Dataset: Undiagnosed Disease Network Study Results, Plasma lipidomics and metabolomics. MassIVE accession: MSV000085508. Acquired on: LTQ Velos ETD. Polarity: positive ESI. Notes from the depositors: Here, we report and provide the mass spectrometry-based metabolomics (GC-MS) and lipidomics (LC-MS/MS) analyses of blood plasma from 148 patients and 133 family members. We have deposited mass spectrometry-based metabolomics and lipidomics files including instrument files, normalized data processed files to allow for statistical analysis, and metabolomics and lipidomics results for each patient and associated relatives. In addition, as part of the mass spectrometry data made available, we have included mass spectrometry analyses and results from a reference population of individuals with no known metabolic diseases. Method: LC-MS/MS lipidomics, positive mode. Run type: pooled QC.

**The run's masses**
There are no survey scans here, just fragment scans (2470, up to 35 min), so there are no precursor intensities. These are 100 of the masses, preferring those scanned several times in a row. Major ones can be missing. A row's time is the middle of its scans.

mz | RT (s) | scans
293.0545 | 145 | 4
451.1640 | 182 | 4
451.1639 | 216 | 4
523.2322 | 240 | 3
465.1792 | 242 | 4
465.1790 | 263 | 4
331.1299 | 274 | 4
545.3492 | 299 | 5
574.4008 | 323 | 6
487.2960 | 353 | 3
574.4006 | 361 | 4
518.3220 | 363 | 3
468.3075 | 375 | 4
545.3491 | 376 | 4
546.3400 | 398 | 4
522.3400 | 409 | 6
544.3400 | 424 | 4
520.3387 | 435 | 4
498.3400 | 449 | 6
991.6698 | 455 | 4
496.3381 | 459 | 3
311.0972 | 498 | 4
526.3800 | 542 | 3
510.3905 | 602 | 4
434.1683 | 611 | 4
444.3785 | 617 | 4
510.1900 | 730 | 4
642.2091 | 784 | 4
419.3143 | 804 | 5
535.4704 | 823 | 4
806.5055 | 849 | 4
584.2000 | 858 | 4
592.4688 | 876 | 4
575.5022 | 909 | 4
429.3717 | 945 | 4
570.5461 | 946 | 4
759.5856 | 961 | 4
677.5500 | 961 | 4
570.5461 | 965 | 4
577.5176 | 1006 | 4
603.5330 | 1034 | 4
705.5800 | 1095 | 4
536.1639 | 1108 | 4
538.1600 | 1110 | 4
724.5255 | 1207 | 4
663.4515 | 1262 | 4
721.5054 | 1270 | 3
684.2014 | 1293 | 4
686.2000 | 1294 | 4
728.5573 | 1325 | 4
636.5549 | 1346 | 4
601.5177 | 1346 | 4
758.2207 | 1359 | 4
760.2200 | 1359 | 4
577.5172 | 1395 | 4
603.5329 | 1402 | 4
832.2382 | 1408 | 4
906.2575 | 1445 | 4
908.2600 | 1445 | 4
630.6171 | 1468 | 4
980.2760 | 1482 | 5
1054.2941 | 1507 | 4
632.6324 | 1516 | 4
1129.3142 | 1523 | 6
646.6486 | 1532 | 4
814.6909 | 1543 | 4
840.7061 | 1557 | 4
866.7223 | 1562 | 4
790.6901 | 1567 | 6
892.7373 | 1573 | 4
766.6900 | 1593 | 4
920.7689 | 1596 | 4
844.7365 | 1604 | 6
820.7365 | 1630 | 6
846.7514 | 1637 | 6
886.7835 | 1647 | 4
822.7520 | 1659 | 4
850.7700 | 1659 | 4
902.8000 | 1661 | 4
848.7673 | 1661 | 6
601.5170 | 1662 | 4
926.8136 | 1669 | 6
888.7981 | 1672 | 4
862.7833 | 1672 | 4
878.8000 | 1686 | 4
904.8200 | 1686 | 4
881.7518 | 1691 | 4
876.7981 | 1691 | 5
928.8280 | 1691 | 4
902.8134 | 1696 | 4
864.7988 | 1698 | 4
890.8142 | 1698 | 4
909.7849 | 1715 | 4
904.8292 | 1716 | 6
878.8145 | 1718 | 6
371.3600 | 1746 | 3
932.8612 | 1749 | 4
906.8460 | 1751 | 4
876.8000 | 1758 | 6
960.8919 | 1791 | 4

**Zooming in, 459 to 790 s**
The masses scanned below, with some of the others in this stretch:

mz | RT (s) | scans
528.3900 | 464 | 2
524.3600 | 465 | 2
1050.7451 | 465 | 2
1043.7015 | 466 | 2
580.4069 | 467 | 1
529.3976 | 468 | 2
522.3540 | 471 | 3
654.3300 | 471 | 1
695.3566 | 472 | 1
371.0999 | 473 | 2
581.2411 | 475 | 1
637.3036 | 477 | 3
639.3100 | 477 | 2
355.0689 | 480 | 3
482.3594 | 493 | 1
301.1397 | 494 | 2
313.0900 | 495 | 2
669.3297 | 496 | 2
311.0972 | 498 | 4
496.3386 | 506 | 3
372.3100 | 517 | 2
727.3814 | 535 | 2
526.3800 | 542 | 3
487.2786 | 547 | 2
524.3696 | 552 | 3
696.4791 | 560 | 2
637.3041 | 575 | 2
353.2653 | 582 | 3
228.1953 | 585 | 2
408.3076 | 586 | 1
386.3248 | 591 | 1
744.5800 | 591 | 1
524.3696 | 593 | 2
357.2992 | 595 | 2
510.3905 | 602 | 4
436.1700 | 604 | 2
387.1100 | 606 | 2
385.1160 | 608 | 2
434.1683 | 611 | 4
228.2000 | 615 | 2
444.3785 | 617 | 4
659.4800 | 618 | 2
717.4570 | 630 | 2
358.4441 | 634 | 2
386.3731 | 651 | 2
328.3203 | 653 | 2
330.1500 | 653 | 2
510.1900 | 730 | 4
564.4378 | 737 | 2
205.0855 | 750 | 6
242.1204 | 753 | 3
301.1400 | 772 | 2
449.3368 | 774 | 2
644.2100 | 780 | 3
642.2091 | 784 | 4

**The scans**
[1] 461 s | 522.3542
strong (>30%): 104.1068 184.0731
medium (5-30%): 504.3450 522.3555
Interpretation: LPC 18:1, C26H52NO7P, [M+H]+; lysophosphatidylcholine by its class-specific fragments. Double-bond position and branching are not determined.
Peak assignments:
104.1068: C5H14NO+
184.0731: C5H15NO4P+
504.3450: C26H51NO6P+ loss of H2O
522.3555: C26H53NO7P+ (precursor)

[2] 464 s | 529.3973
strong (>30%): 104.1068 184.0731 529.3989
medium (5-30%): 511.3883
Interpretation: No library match. Tentative formulas, best first: C32H53N2O4+, score 0.57; C25H58N2O7P+, score 0.39. Top candidate: [M+H]+ of C32H52N2O4. If C32H53N2O4+: peaks explained: 511.3883 C32H51N2O3+, 104.1068 C5H14NO+. Precursor loses H2O to 511.3883.

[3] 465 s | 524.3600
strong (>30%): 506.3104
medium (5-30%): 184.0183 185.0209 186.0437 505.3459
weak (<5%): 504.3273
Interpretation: Ion formula probably C26H53NO7P+. The selected precursor is its M+2 isotope peak.

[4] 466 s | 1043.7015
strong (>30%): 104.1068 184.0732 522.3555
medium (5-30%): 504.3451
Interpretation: Appears at about the same time as scan 1, and together they fit one molecule, C26H52NO7P, as [M+H]+ there and [2M+H]+ here. So this ion is probably C52H105N2O14P2+.
Peak assignments:
104.1068: C5H14NO+
184.0732: C5H15NO4P+

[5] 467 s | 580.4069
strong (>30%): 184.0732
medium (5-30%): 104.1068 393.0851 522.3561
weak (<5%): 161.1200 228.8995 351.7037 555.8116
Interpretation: Ion formula probably C28H59N3O7P+.
Peak assignments:
104.1068: C5H14NO+
184.0732: C5H15NO4P+
522.3561: C26H53NO7P+ loss of C2H6N2

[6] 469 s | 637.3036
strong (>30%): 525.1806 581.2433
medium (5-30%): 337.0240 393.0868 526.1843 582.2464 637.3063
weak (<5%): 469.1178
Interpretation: Ion formula probably C33H51O8P2+.
Structure candidates for C33H50O8P2 [M+H]+, most likely first:
CC(C)(C)c1ccc(OP2(=O)OCC3(CO2)COP(=O)(Oc2ccc(C(C)(C)C)cc2C(C)(C)C)OC3)c(C(C)(C)C)c1 0.47
something else 0.53
Peak assignments:
337.0240: C11H15O8P2+
393.0868: C15H23O8P2+
469.1178: C21H27O8P2+ loss of C12H24
525.1806: C25H35O8P2+ loss of C8H16
581.2433: C29H43O8P2+ loss of C4H8
637.3063: C33H51O8P2+ (precursor)

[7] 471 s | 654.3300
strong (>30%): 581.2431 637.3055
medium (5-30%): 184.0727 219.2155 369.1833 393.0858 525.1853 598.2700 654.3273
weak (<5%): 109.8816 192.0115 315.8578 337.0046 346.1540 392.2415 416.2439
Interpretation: Ion formula probably C33H54NO8P2+.
Structure candidates for C33H50O8P2 [M+NH4]+, most likely first:
CC(C)(C)c1ccc(OP2(=O)OCC3(CO2)COP(=O)(Oc2ccc(C(C)(C)C)cc2C(C)(C)C)OC3)c(C(C)(C)C)c1 0.33
something else 0.67
Peak assignments:
184.0727: C5H15NO4P+
346.1540: C12H30NO6P2+
369.1833: C19H30O5P+
392.2415: C22H34NO5+
393.0858: C15H23O8P2+
416.2439: C24H34NO5+
581.2431: C29H43O8P2+ loss of C4H11N
598.2700: C29H46NO8P2+ loss of C4H8
637.3055: C33H51O8P2+ loss of NH3
654.3273: C33H54NO8P2+ (precursor)

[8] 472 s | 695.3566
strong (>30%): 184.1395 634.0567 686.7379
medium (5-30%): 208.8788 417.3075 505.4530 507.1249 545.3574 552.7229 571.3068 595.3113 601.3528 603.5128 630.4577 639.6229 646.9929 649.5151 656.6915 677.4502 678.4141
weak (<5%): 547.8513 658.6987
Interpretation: Ion formula probably C35H57N2O8P2+. Another ion of the same compound would help confirm this. Much of the strong signal is not assigned to this ion.

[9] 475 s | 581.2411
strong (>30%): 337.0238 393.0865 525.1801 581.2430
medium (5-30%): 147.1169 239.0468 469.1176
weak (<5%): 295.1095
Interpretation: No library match. Tentative formulas, best first: C29H43O8P2+, score 0.25. Precursor loses C4H8 to 525.1801. By mass alone: 147.1169 C11H15+.

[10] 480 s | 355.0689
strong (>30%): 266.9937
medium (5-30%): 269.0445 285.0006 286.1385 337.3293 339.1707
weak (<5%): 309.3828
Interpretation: Likely siloxane background ion.

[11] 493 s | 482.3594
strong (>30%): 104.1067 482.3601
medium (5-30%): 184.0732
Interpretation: Likely the lipid LPC O-16:0 (C24H52NO6P, [M+H]+).
Peak assignments:
104.1067: C5H14NO+
184.0732: C5H15NO4P+
482.3601: C24H53NO6P+ (precursor)

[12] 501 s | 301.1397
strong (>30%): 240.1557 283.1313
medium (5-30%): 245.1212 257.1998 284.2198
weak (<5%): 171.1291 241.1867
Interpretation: Composition C16H22NaO4+; not identified further. Another ion of the same compound would help confirm this.

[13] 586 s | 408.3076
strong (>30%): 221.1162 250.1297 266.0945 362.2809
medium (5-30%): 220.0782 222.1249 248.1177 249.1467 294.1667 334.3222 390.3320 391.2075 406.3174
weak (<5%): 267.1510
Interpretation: Composition C22H43NNaO4+; not identified further. Another ion of the same compound would help confirm this. Much of the strong signal is not assigned to this ion.

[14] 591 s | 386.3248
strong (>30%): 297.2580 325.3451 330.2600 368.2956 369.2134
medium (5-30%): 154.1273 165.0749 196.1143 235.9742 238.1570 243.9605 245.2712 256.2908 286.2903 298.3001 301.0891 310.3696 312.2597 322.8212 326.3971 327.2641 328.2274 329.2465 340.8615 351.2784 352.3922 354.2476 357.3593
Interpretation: Ion formula probably C22H44NO4+.

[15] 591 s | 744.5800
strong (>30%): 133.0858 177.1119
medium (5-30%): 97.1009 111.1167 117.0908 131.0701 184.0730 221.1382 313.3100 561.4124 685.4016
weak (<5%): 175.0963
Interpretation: [M+NH4]+ of C38H78O12; a weak lead is CCCCCCCCCCCCCCCCOCCOCCOCCOCCOCCOCCOCCOCCOCCOCCOCCO or something close to it. Likely class: Organooxygen compounds.
Peak assignments:
97.1009: C7H13+
111.1167: C8H15+
117.0908: C6H13O2+
131.0701: C6H11O3+
133.0858: C6H13O3+
175.0963: C8H15O4+
177.1119: C8H17O4+
221.1382: C10H21O5+
313.3100: C20H41O2+

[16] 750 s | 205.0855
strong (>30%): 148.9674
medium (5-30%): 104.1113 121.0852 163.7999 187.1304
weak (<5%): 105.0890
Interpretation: Ion formula probably C12H13O3+. A better scan would help confirm this. Much of the strong signal is not assigned to this ion.

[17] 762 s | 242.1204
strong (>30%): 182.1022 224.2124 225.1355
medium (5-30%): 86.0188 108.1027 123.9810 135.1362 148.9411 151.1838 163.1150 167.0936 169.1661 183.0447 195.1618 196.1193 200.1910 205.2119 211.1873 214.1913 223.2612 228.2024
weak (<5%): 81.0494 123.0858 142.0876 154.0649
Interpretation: Ion formula probably C12H20NO2S+. A better scan would help confirm this. Much of the strong signal is not assigned to this ion.

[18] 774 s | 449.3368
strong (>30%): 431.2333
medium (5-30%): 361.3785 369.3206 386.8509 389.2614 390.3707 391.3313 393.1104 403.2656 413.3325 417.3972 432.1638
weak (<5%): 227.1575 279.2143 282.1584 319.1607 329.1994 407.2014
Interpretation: Ion formula probably C26H45N2O4+. A better scan would help confirm this. Much of the strong signal is not assigned to this ion.

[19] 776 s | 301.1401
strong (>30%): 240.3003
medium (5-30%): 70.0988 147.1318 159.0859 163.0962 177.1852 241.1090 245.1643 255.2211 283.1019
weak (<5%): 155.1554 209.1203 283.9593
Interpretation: Composition C16H22NaO4+; not identified further. Another ion of the same compound would help confirm this.

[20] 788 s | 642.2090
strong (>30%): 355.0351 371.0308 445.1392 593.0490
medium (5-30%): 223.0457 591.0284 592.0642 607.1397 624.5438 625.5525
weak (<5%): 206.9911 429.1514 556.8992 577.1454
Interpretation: Likely siloxane background ion. A better scan would help confirm this.

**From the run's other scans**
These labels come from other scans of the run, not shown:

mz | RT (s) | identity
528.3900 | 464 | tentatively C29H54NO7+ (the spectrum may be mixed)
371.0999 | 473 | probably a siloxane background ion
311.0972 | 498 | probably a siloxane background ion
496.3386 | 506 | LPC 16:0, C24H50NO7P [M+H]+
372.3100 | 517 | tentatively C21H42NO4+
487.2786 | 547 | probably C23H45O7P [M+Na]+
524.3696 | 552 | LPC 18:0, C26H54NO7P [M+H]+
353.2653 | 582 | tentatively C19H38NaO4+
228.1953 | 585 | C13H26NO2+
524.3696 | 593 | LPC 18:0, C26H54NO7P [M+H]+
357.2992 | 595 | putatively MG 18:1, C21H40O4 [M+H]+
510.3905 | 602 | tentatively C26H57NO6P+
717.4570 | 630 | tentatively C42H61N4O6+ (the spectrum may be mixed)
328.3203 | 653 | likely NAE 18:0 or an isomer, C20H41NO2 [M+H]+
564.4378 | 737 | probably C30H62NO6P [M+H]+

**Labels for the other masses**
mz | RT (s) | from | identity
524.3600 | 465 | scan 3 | perhaps an isotope peak of C26H53NO7P+
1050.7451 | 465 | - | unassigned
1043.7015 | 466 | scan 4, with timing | probably [2M+H]+ of the molecule that gives 522.3540 (LPC 18:1)
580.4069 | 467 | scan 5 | tentatively C28H59N3O7P+
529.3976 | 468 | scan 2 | unassigned
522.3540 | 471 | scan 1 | LPC 18:1, C26H52NO7P [M+H]+
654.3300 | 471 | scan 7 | tentatively C33H54NO8P2+
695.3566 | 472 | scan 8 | tentatively C35H57N2O8P2+ (the spectrum may be mixed)
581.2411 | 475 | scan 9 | unassigned
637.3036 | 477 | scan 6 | tentatively C33H51O8P2+
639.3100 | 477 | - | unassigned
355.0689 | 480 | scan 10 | probably a siloxane background ion
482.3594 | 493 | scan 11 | likely LPC O-16:0, C24H52NO6P [M+H]+
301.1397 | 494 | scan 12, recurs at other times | probably C16H22NaO4+ (perhaps background, or a peak's tail)
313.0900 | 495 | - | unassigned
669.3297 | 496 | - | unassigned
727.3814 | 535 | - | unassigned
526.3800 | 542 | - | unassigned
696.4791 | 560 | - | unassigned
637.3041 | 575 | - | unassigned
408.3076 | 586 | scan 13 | probably C22H43NNaO4+ (the spectrum may be mixed)
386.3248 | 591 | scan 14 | tentatively C22H44NO4+
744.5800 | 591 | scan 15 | tentatively CCCCCCCCCCCCCCCCOCCOCCOCCOCCOCCOCCOCCOCCOCCOCCOCCO or an isomer, C38H78O12 [M+NH4]+, usually a lab contaminant
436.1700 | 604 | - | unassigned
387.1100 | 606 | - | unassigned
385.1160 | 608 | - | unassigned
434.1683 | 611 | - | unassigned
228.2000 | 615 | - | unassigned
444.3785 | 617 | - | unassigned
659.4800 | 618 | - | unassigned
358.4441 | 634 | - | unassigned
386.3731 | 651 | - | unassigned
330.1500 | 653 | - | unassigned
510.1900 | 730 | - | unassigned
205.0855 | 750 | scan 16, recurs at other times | tentatively C12H13O3+ (the spectrum may be mixed) (perhaps background, or a peak's tail)
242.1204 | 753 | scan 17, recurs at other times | tentatively C12H20NO2S+ (the spectrum may be mixed) (perhaps background, or a peak's tail)
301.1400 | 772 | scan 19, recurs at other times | probably C16H22NaO4+ (perhaps background, or a peak's tail)
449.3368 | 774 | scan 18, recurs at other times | tentatively C26H45N2O4+ (the spectrum may be mixed) (perhaps background, or a peak's tail)
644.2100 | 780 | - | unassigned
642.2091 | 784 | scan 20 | probably a siloxane background ion

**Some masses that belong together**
- At 471 s, 2 masses probably come from one molecule, LPC 18:1 (C26H52NO7P): 522.3540 [M+H]+ and 1043.7015 [2M+H]+.